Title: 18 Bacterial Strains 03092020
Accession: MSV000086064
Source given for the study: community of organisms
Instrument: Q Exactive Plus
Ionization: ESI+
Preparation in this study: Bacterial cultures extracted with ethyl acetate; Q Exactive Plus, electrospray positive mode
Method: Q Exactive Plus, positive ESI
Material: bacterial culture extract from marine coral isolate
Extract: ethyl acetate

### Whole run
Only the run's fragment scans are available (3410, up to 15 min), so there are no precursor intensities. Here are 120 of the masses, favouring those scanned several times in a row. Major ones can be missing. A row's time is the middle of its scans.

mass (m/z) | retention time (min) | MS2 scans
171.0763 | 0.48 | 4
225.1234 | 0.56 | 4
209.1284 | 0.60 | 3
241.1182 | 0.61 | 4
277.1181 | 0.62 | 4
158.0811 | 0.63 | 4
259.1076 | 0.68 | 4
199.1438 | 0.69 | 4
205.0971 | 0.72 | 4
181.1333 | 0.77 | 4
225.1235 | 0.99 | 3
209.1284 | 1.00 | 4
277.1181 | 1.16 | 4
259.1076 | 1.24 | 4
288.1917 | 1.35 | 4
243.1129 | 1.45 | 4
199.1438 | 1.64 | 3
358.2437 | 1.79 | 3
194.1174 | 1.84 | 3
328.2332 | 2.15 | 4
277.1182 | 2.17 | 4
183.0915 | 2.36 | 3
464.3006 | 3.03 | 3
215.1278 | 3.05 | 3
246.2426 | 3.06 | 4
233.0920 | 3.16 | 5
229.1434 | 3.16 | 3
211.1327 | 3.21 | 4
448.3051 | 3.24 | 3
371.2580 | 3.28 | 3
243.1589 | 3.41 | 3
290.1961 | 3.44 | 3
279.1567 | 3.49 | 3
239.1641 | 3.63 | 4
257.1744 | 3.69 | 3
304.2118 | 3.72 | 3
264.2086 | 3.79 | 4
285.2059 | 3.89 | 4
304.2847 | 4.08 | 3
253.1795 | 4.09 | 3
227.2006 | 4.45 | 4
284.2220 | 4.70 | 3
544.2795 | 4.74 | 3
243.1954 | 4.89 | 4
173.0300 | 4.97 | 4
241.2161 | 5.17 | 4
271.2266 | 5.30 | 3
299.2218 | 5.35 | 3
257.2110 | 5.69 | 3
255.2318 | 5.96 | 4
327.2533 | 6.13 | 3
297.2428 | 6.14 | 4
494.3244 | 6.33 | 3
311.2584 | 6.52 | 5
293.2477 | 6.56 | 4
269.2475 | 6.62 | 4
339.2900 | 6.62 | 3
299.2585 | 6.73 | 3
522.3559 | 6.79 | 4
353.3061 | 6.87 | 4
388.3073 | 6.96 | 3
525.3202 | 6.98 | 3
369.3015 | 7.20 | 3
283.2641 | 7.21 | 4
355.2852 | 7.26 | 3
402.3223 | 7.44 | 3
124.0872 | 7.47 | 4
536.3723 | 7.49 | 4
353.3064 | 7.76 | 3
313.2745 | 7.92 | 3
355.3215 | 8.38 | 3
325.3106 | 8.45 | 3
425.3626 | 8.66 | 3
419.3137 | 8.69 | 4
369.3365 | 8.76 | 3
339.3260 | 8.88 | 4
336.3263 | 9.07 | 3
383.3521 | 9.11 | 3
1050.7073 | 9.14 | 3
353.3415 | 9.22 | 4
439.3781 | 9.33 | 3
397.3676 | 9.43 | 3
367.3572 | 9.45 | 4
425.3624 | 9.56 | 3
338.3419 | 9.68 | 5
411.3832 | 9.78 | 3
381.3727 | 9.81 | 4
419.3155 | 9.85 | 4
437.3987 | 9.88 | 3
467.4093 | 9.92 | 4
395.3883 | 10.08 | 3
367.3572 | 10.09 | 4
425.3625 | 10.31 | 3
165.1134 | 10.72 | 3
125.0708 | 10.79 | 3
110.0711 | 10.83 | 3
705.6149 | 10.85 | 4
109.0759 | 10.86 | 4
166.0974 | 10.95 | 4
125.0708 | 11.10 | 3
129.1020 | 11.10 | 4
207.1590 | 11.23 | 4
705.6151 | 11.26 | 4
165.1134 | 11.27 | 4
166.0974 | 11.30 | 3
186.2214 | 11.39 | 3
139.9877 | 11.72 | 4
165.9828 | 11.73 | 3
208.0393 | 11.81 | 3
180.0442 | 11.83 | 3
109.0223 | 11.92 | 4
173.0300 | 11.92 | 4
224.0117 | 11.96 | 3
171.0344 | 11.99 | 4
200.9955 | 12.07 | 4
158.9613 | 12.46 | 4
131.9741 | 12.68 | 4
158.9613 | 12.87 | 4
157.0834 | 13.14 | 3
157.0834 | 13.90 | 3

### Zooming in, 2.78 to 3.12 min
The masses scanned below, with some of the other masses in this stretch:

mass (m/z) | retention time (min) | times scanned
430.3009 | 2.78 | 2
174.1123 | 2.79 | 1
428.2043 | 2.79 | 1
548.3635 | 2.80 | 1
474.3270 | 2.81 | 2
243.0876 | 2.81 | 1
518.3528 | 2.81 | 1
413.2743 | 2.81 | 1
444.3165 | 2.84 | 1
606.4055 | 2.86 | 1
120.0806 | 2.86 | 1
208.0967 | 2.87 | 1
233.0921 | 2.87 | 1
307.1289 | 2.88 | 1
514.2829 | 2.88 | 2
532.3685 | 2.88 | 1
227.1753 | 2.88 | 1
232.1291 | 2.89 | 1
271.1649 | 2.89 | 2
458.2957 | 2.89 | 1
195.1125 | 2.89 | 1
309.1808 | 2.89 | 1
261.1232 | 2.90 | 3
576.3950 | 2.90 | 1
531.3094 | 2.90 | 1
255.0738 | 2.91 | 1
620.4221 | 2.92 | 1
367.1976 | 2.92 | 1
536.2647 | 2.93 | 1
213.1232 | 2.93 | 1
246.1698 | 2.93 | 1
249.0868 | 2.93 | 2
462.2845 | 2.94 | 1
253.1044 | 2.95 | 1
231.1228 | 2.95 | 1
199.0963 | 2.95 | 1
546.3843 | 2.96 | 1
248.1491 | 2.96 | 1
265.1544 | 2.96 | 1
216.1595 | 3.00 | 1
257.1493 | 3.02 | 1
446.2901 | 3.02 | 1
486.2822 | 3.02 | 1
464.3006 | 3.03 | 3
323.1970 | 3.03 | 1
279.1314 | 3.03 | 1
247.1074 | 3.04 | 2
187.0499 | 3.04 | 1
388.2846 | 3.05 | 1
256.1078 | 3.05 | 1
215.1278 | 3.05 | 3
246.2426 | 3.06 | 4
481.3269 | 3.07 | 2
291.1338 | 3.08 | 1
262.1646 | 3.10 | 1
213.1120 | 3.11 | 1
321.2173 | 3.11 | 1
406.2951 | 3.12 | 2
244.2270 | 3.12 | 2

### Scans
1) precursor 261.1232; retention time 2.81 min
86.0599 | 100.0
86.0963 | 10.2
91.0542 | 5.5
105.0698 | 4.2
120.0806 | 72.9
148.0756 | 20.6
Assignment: [M+H]+ of C14H16N2O3; probably cyclo(-L-Phe-D-6-Hyp), O=C1C(Cc2ccccc2)N=C(O)C2(O)CCCN12 or a near isomer. (p = 0.70). Class: Carboxylic acids and derivatives.
Assigned peaks:
  86.0599 C4H8NO+
  86.0963 C5H12N+
  91.0542 C7H7+
  105.0698 C8H9+
  120.0806 C8H10N+
  148.0756 C9H10NO+

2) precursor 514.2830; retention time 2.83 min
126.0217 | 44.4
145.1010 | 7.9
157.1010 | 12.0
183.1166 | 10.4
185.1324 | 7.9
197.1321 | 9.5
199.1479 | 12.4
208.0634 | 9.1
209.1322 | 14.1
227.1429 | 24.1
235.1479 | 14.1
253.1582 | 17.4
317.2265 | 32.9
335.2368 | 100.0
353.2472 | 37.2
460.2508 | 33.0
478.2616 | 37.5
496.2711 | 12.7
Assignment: [M+H]+ of C26H43NO7S; best candidate, uncertain: 7-oxo-taurodeoxycholate, CC(CCC(=O)NCCS(=O)(=O)O)C1CCC2C3C(=O)CC4CC(O)CCC4(C)C3CC(O)C12C. (p = 0.53). Class: Steroids and steroid derivatives.
Assigned peaks:
  126.0217 C2H8NO3S+
  145.1010 C11H13+
  157.1010 C12H13+
  183.1166 C14H15+
  185.1324 C14H17+
  197.1321 C15H17+
  199.1479 C15H19+
  208.0634 C7H14NO4S+
  209.1322 C16H17+
  227.1429 C16H19O+
  235.1479 C18H19+
  253.1582 C18H21O+
  317.2265 C24H29+
  335.2368 C24H31O+
  353.2472 C24H33O2+
  460.2508 C26H38NO4S+ loss of 3 H2O
  478.2616 C26H40NO5S+ loss of 2 H2O
  496.2711 C26H42NO6S+ loss of H2O
Structure candidates for C26H43NO7S [M+H]+, most likely first:
  7-oxo-taurodeoxycholate, CC(CCC(=O)NCCS(=O)(=O)O)C1CCC2C3C(=O)CC4CC(O)CCC4(C)C3CC(O)C12C: 0.53
  not listed: 0.47

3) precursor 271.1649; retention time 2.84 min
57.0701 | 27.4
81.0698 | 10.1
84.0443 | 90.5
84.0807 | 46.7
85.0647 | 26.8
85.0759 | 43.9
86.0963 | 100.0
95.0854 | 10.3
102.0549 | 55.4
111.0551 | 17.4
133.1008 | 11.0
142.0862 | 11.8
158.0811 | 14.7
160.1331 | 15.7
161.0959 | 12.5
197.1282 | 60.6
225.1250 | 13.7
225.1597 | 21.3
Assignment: The ion is best explained as C13H23N2O4+.
Assigned peaks:
  57.0701 C4H9+
  81.0698 C6H9+
  84.0443 C4H6NO+
  84.0807 C5H10N+
  85.0647 C5H9O+
  85.0759 C4H9N2+
  86.0963 C5H12N+
  95.0854 C7H11+
  102.0549 C4H8NO2+
  111.0551 C5H7N2O+
  133.1008 C10H13+
  142.0862 C7H12NO2+
  158.0811 C7H12NO3+
  160.1331 C8H18NO2+
  161.0959 C11H13O+
  197.1282 C10H17N2O2+ loss of C3H6O2
  225.1597 C12H21N2O2+ loss of CH2O2

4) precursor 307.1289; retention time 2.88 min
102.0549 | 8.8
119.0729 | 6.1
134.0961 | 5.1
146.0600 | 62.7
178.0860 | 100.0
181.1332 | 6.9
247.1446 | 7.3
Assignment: Likely formula C15H18N2O5 ([M+H]+, ion C15H19N2O5+). (p = 0.80). Class: Carboxylic acids and derivatives.
Assigned peaks:
  102.0549 C4H8NO2+
  134.0961 C9H12N+
  146.0600 C9H8NO+
  178.0860 C10H12NO2+

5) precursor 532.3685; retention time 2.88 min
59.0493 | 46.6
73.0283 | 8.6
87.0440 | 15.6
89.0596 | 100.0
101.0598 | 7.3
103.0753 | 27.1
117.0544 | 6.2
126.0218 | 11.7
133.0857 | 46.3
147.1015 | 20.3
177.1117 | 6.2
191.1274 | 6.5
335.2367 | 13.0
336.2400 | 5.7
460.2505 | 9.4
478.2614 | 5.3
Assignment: Likely formula C24H50O11 ([M+NH4]+, ion C24H54NO11+). (p = 0.86). Class: Organooxygen compounds.
Assigned peaks:
  59.0493 C3H7O+
  73.0283 C3H5O2+
  87.0440 C4H7O2+
  89.0596 C4H9O2+
  101.0598 C5H9O2+
  103.0753 C5H11O2+
  117.0544 C5H9O3+
  133.0857 C6H13O3+
  147.1015 C7H15O3+
  177.1117 C8H17O4+
  191.1274 C9H19O4+
Structure candidates for C24H50O11 [M+NH4]+, most likely first:
  COCCOCCOCCOCCOCCOCCOCCOCCOCCOCCOC(C)C: 0.17
  not listed: 0.83

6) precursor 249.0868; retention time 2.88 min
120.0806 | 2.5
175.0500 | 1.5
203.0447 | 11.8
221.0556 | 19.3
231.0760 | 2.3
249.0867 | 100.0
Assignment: Likely formula C12H12N2O4 ([M+H]+, ion C12H13N2O4+). (p = 0.98).
Assigned peaks:
  120.0806 C8H10N+
  175.0500 C9H7N2O2+ loss of C3H6O2
  203.0447 C10H7N2O3+ loss of C2H6O
  221.0556 C10H9N2O4+ loss of C2H4
  231.0760 C12H11N2O3+ loss of H2O
  249.0867 C12H13N2O4+ precursor
Structure candidates for C12H12N2O4 [M+H]+, most likely first:
  Hydroxynalidixic acid, CCn1cc(C(=O)O)c(=O)c2ccc(CO)nc21: 0.10
  CCn1cc(C(=O)O)c(=O)c2cc(O)c(C)nc21: 0.04
  not listed: 0.86

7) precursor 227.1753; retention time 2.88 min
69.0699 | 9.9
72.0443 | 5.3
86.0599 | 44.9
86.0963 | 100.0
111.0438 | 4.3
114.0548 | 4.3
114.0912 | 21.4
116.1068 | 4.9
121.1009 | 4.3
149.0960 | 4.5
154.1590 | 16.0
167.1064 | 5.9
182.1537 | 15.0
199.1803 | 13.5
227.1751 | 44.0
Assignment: Likely formula C12H22N2O2 ([M+H]+, ion C12H23N2O2+). (p = 0.80). Class: Carboxylic acids and derivatives.
Assigned peaks:
  69.0699 C5H9+
  72.0443 C3H6NO+
  86.0599 C4H8NO+
  86.0963 C5H12N+
  111.0438 C6H7O2+
  114.0548 C5H8NO2+
  114.0912 C6H12NO+
  116.1068 C6H14NO+
  149.0960 C10H13O+
  154.1590 C10H20N+ loss of C2H3NO2
  167.1064 C10H15O2+ loss of C2H8N2
  182.1537 C11H20NO+ loss of CH3NO
  199.1803 C11H23N2O+ loss of CO
  227.1751 C12H23N2O2+ precursor
Structure candidates for C12H22N2O2 [M+H]+, most likely first:
  Cyclo(L-leucyl-leucyl), CC(C)CC1NC(=O)C(CC(C)C)NC1=O: 0.23
  cyclo(L-isoleucyl-isoleucyl), CCC(C)C1NC(=O)C(C(C)CC)NC1=O: 0.06
  Cyclo-(Leu-Ile), CCC(C)C1N=C(O)C(CC(C)C)N=C1O: 0.04
  not listed: 0.67

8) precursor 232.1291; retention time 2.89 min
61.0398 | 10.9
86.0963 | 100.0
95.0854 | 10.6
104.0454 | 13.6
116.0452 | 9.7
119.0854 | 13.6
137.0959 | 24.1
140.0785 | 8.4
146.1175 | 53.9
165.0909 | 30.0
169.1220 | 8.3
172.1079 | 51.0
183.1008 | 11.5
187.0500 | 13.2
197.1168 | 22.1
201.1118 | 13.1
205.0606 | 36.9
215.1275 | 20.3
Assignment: Ion formula probably C9H18N3O4+. (p = 0.55). Class: Carboxylic acids and derivatives.
Assigned peaks:
  86.0963 C5H12N+
  95.0854 C7H11+
  116.0452 C3H6N3O2+
  146.1175 C7H16NO2+ loss of C2H2N2O2
  172.1079 C7H14N3O2+ loss of C2H4O2
  183.1008 C8H13N3O2+•
  197.1168 C9H15N3O2+•

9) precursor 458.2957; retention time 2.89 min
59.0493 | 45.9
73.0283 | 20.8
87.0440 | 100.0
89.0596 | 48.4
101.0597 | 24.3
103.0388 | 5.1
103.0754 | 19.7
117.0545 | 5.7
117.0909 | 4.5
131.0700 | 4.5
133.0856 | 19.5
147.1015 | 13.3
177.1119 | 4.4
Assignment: Likely formula C20H40O10 ([M+NH4]+, ion C20H44NO10+). (p = 0.95).
Assigned peaks:
  59.0493 C3H7O+
  73.0283 C3H5O2+
  87.0440 C4H7O2+
  89.0596 C4H9O2+
  101.0597 C5H9O2+
  103.0388 C4H7O3+
  103.0754 C5H11O2+
  117.0545 C5H9O3+
  117.0909 C6H13O2+
  131.0700 C6H11O3+
  133.0856 C6H13O3+
  147.1015 C7H15O3+
  177.1119 C8H17O4+
Structure candidates for C20H40O10 [M+NH4]+, most likely first:
  CCOC(=O)CCOCCOCCOCCOCCOCCOCCOCCOC: 0.23
  CCOCCOCCOCCOCCOCCOCCOCCOCCC(=O)OC: 0.14
  not listed: 0.63

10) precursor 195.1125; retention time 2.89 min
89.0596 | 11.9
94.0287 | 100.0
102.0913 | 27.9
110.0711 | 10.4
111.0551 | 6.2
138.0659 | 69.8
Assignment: Ion formula probably C10H15N2O2+. This ion alone may not settle the call. (p = 0.77).
Assigned peaks:
  94.0287 C5H4NO+
  102.0913 C5H12NO+ loss of C5H3NO
  111.0551 C5H7N2O+ loss of C5H8O

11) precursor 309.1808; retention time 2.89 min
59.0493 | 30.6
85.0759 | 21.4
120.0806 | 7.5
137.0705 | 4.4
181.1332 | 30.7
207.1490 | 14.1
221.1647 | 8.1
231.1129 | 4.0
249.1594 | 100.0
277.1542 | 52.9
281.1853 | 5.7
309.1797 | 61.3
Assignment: Likely formula C16H24N2O4 ([M+H]+, ion C16H25N2O4+). (p = 0.73).
Assigned peaks:
  59.0493 C3H7O+
  85.0759 C4H9N2+
  120.0806 C8H10N+
  137.0705 C7H9N2O+
  181.1332 C10H17N2O+
  207.1490 C12H19N2O+
  221.1647 C13H21N2O+ loss of C3H4O3
  231.1129 C13H15N2O2+
  249.1594 C14H21N2O2+ loss of C2H4O2
  277.1542 C15H21N2O3+ loss of CH4O
  281.1853 C15H25N2O3+ loss of CO
  309.1797 C16H25N2O4+ precursor

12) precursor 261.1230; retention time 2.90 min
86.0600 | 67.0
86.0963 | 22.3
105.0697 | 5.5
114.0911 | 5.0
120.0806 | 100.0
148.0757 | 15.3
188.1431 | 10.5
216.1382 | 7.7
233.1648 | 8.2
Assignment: [M+H]+ of C14H16N2O3; a weak lead is cyclo(-L-Phe-D-6-Hyp), O=C1C(Cc2ccccc2)N=C(O)C2(O)CCCN12 or something close to it. (p = 0.62). Class: Carboxylic acids and derivatives.
Assigned peaks:
  86.0600 C4H8NO+
  86.0963 C5H12N+
  105.0697 C8H9+
  114.0911 C6H12NO+
  120.0806 C8H10N+
  148.0757 C9H10NO+
Structure candidates for C14H16N2O3 [M+H]+, most likely first:
  cyclo(-L-Phe-D-6-Hyp), O=C1C(Cc2ccccc2)N=C(O)C2(O)CCCN12: 0.49
  cyclo(Phe-4-Hyp), O=C1C(Cc2ccccc2)N=C(O)C2CC(O)CN12: 0.29
  3S-hydroxylcyclo(S-Pro-S-Phe), O=C1NC(Cc2ccccc2)C(=O)N2C(O)CCC12: 0.04
  not listed: 0.18

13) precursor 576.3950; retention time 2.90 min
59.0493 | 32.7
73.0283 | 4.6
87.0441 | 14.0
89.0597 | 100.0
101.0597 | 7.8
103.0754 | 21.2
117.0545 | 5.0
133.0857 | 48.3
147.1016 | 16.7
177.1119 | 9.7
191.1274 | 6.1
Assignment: Likely formula C26H54O12 ([M+NH4]+, ion C26H58NO12+). (p = 0.98). Class: Organooxygen compounds.
Assigned peaks:
  59.0493 C3H7O+
  73.0283 C3H5O2+
  87.0441 C4H7O2+
  89.0597 C4H9O2+
  101.0597 C5H9O2+
  103.0754 C5H11O2+
  117.0545 C5H9O3+
  133.0857 C6H13O3+
  147.1016 C7H15O3+
  177.1119 C8H17O4+
  191.1274 C9H19O4+
Structure candidates for C26H54O12 [M+NH4]+, most likely first:
  COCCOCCOCCOCCOCCOCCOCCOCCOCCOCCOCCOC(C)C: 0.21
  CCCOCCOCCOCCOCCOCCOCCOCCOCCOCCOCCOCCOC: 0.09
  CCCOCCOCCOCCOCC(COCCOCCOCCOC)OCCOCCOCCOC: 0.04
  not listed: 0.66

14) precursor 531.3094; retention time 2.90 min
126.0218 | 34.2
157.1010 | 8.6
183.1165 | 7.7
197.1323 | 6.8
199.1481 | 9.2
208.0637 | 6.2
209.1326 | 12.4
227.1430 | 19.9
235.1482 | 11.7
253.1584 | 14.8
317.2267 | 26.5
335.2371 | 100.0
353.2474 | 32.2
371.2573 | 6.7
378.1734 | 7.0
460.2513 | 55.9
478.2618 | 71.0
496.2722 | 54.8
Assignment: Comes out with scan 2, and the two masses fit one molecule, C26H43NO7S, as [M+H]+ there and [M+NH4]+ here. That would make the ion C26H47N2O7S+.
Assigned peaks:
  126.0218 C2H8NO3S+
  157.1010 C12H13+
  183.1165 C14H15+
  197.1323 C15H17+
  199.1481 C15H19+
  208.0637 C7H14NO4S+
  227.1430 C16H19O+
  371.2573 C24H35O3+
  460.2513 C26H38NO4S+
  478.2618 C26H40NO5S+ loss of 2 H2O + NH3
  496.2722 C26H42NO6S+ loss of H2O + NH3
Structure candidates for C26H43NO7S [M+NH4]+, most likely first:
  7-oxo-taurodeoxycholate, CC(CCC(=O)NCCS(=O)(=O)O)C1CCC2C3C(=O)CC4CC(O)CCC4(C)C3CC(O)C12C: 0.44
  not listed: 0.56

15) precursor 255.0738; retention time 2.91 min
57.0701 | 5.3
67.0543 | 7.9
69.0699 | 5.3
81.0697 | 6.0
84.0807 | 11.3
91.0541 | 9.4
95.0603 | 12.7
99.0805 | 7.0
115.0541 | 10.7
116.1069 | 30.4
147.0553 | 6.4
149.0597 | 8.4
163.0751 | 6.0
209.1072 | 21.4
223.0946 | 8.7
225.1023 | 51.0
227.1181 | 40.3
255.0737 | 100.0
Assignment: The ion is C12H12N2NaO3+. This ion alone may not settle the call.

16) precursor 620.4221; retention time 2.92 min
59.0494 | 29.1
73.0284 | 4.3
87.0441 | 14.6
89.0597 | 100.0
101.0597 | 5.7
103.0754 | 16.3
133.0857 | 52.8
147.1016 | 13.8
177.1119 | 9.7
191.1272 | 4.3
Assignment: Likely formula C28H58O13 ([M+NH4]+, ion C28H62NO13+). (p = 0.96).
Assigned peaks:
  59.0494 C3H7O+
  73.0284 C3H5O2+
  87.0441 C4H7O2+
  89.0597 C4H9O2+
  101.0597 C5H9O2+
  103.0754 C5H11O2+
  133.0857 C6H13O3+
  147.1016 C7H15O3+
  177.1119 C8H17O4+
  191.1272 C9H19O4+

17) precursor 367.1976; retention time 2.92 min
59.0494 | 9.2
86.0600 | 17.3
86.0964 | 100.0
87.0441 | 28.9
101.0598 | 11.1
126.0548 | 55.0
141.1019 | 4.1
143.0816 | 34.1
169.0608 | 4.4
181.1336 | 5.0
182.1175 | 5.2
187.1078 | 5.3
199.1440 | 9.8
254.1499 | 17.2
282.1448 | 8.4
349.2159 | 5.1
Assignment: Ion formula probably C17H27N4O5+. (p = 0.82).
Assigned peaks:
  59.0494 C3H7O+
  86.0600 C4H8NO+
  86.0964 C5H12N+
  87.0441 C4H7O2+
  101.0598 C5H9O2+
  126.0548 C6H8NO2+
  141.1019 C7H13N2O+
  143.0816 C6H11N2O2+
  169.0608 C7H9N2O3+
  181.1336 C10H17N2O+
  182.1175 C10H16NO2+
  187.1078 C8H15N2O3+
  199.1440 C10H19N2O2+
  254.1499 C12H20N3O3+
  282.1448 C13H20N3O4+ loss of C4H7NO

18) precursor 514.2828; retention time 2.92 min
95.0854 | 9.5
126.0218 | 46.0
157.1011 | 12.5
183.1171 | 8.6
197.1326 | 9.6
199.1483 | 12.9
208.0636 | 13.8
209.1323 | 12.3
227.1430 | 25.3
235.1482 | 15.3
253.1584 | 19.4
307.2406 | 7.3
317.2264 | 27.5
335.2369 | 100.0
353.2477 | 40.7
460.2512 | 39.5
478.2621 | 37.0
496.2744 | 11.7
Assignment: [M+H]+ of C26H43NO7S; best candidate, uncertain: 7-oxo-taurodeoxycholate, CC(CCC(=O)NCCS(=O)(=O)O)C1CCC2C3C(=O)CC4CC(O)CCC4(C)C3CC(O)C12C. (p = 0.53). Class: Steroids and steroid derivatives.
Assigned peaks:
  95.0854 C7H11+
  126.0218 C2H8NO3S+
  157.1011 C12H13+
  183.1171 C14H15+
  197.1326 C15H17+
  199.1483 C15H19+
  208.0636 C7H14NO4S+
  209.1323 C16H17+
  227.1430 C16H19O+
  235.1482 C18H19+
  253.1584 C18H21O+
  307.2406 C23H31+
  317.2264 C24H29+
  335.2369 C24H31O+
  353.2477 C24H33O2+
  460.2512 C26H38NO4S+ loss of 3 H2O
  478.2621 C26H40NO5S+ loss of 2 H2O
  496.2744 C26H42NO6S+ loss of H2O
Structure candidates for C26H43NO7S [M+H]+, most likely first:
  7-oxo-taurodeoxycholate, CC(CCC(=O)NCCS(=O)(=O)O)C1CCC2C3C(=O)CC4CC(O)CCC4(C)C3CC(O)C12C: 0.53
  not listed: 0.47

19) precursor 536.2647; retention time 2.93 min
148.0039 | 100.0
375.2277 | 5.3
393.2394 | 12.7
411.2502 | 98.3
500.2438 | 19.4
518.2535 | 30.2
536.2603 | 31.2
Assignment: Appears at about the same time as scan 2, and together they fit one molecule, C26H43NO7S, as [M+H]+ there and [M+Na]+ here. Without that clue: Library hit: CC(CCC(=O)NCCS(=O)(=O)O)C1CCC2C3C(O)CC4CC(=O)CCC4(C)C3CC(O)C12C; C26H43NO7S; [M+Na]+. A positional isomer or stereoisomer could give the same spectrum.
Assigned peaks:
  411.2502 C24H36NaO4+
  536.2603 C26H43NNaO7S+ precursor

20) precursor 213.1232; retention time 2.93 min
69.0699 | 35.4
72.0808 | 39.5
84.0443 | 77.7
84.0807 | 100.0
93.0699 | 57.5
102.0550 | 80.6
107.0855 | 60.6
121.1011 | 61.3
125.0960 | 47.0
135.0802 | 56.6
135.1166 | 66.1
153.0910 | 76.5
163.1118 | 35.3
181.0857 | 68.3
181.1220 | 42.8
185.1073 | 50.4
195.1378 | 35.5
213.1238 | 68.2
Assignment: [M+H]+ of C10H16N2O3; best candidate, uncertain: Butabarbital, CCC(C)C1(CC)C(=O)N=C(O)NC1=O. (p = 0.56).
Assigned peaks:
  69.0699 C5H9+
  72.0808 C4H10N+
  84.0443 C4H6NO+
  84.0807 C5H10N+
  93.0699 C7H9+
  102.0550 C4H8NO2+
  107.0855 C8H11+
  125.0960 C8H13O+ loss of C2H4N2O2
  135.0802 C9H11O+ loss of CH6N2O2
  153.0910 C9H13O2+ loss of CH4N2O
  213.1238 C10H17N2O3+ precursor
Structure candidates for C10H16N2O3 [M+H]+, most likely first:
  Butabarbital, CCC(C)C1(CC)C(=O)N=C(O)NC1=O: 0.56
  not listed: 0.44

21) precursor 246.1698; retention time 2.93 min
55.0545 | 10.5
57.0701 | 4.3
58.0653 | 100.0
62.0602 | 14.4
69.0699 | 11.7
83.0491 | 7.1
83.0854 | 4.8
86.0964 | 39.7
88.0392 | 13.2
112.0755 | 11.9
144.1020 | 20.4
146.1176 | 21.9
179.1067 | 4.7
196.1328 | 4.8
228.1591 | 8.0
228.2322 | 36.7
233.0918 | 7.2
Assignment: The ion is C12H24NO4+. (p = 0.99).
Assigned peaks:
  55.0545 C4H7+
  57.0701 C4H9+
  58.0653 C3H8N+
  62.0602 C2H8NO+
  69.0699 C5H9+
  83.0491 C5H7O+
  83.0854 C6H11+
  86.0964 C5H12N+
  88.0392 C3H6NO2+
  112.0755 C6H10NO+
  144.1020 C7H14NO2+
  146.1176 C7H16NO2+
  179.1067 C11H15O2+
  196.1328 C11H18NO2+
  228.1591 C12H22NO3+ loss of H2O

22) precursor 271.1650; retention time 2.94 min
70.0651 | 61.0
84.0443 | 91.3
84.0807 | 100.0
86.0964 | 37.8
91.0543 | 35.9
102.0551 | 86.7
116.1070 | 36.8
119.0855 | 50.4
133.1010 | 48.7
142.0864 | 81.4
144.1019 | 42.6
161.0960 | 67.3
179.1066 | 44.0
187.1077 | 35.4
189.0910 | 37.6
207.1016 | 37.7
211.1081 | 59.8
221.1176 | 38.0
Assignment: Ranked ion formulas (unconfirmed): C13H23N2O4+ 0.63. The first would be C13H22N2O4 as [M+H]+. Under C13H23N2O4+: assigned product ions: 211.1081 C10H15N2O3+, 207.1016 C12H15O3+, 189.0910 C12H13O2+, 187.1077 C8H15N2O3+, 179.1066 C11H15O2+, 161.0960 C11H13O+, 144.1019 C7H14NO2+, 142.0864 C7H12NO2+, 133.1010 C10H13+, 119.0855 C9H11+, 116.1070 C6H14NO+, 102.0551 C4H8NO2+, 91.0543 C7H7+, 86.0964 C5H12N+, 84.0807 C5H10N+, 84.0443 C4H6NO+, 70.0651 C4H8N+. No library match.

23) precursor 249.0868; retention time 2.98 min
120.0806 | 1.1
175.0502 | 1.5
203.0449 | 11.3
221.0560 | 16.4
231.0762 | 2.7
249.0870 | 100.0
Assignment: Likely formula C12H12N2O4 ([M+H]+, ion C12H13N2O4+). (p = 0.98).
Assigned peaks:
  120.0806 C8H10N+
  175.0502 C9H7N2O2+ loss of C3H6O2
  203.0449 C10H7N2O3+ loss of C2H6O
  221.0560 C10H9N2O4+ loss of C2H4
  231.0762 C12H11N2O3+ loss of H2O
  249.0870 C12H13N2O4+ precursor
Structure candidates for C12H12N2O4 [M+H]+, most likely first:
  Hydroxynalidixic acid, CCn1cc(C(=O)O)c(=O)c2ccc(CO)nc21: 0.10
  CCn1cc(C(=O)O)c(=O)c2cc(O)c(C)nc21: 0.04
  not listed: 0.86

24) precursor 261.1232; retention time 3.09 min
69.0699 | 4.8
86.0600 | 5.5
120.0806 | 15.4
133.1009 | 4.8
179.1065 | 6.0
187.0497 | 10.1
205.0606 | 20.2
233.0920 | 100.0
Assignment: Likely CCOC(=O)c1cn(CC)c2nc(C)ccc2c1=O (C14H16N2O3, [M+H]+). (p = 0.71).
Assigned peaks:
  69.0699 C5H9+
  86.0600 C4H8NO+
  120.0806 C8H10N+
  133.1009 C10H13+
  179.1065 C11H15O2+ loss of C3H2N2O
  187.0497 C10H7N2O2+ loss of C4H10O
  205.0606 C10H9N2O3+ loss of C4H8
  233.0920 C12H13N2O3+ loss of C2H4
Structure candidates for C14H16N2O3 [M+H]+, most likely first:
  CCOC(=O)c1cn(CC)c2nc(C)ccc2c1=O: 0.71
  not listed: 0.29

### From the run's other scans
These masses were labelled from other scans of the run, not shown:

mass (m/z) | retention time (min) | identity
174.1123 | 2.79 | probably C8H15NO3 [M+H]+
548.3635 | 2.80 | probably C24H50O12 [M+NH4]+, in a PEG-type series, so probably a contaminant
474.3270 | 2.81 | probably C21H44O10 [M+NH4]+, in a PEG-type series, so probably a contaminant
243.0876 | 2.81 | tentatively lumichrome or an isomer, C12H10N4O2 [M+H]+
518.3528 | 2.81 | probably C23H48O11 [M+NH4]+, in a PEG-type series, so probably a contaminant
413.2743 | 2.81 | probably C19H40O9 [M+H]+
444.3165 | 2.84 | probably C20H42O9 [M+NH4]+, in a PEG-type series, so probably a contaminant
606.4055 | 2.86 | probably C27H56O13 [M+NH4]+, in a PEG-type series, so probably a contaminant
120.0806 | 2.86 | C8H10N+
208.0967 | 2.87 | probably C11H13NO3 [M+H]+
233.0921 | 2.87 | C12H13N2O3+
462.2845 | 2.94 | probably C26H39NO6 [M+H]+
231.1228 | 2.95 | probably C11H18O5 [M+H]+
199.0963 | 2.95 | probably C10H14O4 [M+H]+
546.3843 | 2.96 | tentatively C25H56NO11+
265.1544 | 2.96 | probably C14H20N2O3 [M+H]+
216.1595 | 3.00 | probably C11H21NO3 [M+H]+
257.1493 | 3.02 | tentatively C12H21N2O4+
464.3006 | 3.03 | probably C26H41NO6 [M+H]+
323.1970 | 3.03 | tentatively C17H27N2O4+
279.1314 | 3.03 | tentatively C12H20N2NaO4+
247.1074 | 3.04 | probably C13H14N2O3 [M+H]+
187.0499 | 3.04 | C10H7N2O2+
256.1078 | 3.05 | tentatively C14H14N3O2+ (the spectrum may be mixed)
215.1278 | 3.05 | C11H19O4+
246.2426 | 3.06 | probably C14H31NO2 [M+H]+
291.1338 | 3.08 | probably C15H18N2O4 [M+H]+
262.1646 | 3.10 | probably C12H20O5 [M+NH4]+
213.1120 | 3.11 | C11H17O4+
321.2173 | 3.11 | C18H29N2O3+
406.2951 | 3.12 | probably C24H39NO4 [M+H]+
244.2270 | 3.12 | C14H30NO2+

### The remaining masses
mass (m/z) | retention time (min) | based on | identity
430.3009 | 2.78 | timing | probably [M+NH4]+ of the molecule that gives 413.2743 (C19H40O9)
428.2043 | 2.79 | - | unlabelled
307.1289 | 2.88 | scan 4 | probably C15H18N2O5 [M+H]+
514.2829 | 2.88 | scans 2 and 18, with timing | tentatively 7-oxo-taurodeoxycholate, C26H43NO7S [M+H]+, though it may just be [M+H]+ of the molecule that gives 536.2647 (C26H43NO7S)
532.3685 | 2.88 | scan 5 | probably C24H50O11 [M+NH4]+, in a PEG-type series, so probably a contaminant
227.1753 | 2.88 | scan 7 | probably C12H22N2O2 [M+H]+
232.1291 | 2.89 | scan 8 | tentatively C9H18N3O4+
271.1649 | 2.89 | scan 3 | C13H23N2O4+
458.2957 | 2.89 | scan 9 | probably C20H40O10 [M+NH4]+
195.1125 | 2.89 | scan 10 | tentatively C10H15N2O2+
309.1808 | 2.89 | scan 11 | probably C16H24N2O4 [M+H]+
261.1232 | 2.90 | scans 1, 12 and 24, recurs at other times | likely cyclo(-L-Phe-D-6-Hyp) or an isomer, C14H16N2O3 [M+H]+ (perhaps background, or a peak's tail)
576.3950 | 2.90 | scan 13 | probably C26H54O12 [M+NH4]+, in a PEG-type series, so probably a contaminant
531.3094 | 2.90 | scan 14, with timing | probably [M+NH4]+ of the molecule that gives 536.2647 (C26H43NO7S)
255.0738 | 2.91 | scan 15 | probably C12H12N2NaO3+
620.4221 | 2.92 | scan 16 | probably C28H58O13 [M+NH4]+, in a PEG-type series, so probably a contaminant
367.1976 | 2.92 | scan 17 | tentatively C17H27N4O5+
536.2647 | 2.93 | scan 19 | putatively CC(CCC(=O)NCCS(=O)(=O)O)C1CCC2C3C(O)CC4CC(=O)CCC4(C)C3CC(O)C12C, C26H43NO7S [M+Na]+
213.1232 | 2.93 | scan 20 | tentatively Butabarbital, C10H16N2O3 [M+H]+
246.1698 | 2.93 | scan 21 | C12H24NO4+
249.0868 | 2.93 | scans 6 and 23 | probably C12H12N2O4 [M+H]+
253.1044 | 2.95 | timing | probably [M+Na]+ of the molecule that gives 231.1228 (C11H18O5)
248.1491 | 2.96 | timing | probably [M+NH4]+ of the molecule that gives 231.1228 (C11H18O5)
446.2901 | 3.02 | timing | probably [M+H-H2O]+ of the molecule that gives 464.3006 (C26H41NO6)
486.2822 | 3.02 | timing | probably [M+Na]+ of the molecule that gives 464.3006 (C26H41NO6)
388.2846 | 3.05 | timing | probably [M+H-H2O]+ of the molecule that gives 406.2951 (C24H39NO4)
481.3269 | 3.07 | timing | probably [M+NH4]+ of the molecule that gives 464.3006 (C26H41NO6)

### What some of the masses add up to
- At 2.81 min, 2 masses probably come from one molecule, C19H40O9: 413.2743 [M+H]+ and 430.3009 [M+NH4]+.
- At 2.93 min, 2 masses probably come from one molecule, putatively CC(CCC(=O)NCCS(=O)(=O)O)C1CCC2C3C(O)CC4CC(=O)CCC4(C)C3CC(O)C12C (C26H43NO7S): 536.2647 [M+Na]+ and 531.3094 [M+NH4]+.
- At 2.95 min, 3 masses probably come from one molecule, C11H18O5: 231.1228 [M+H]+, 253.1044 [M+Na]+ and 248.1491 [M+NH4]+.
- At 3.03 min, 4 masses probably come from one molecule, C26H41NO6: 464.3006 [M+H]+, 486.2822 [M+Na]+, 481.3269 [M+NH4]+ and 446.2901 [M+H-H2O]+.
- At 3.12 min, 2 masses probably come from one molecule, C24H39NO4: 406.2951 [M+H]+ and 388.2846 [M+H-H2O]+.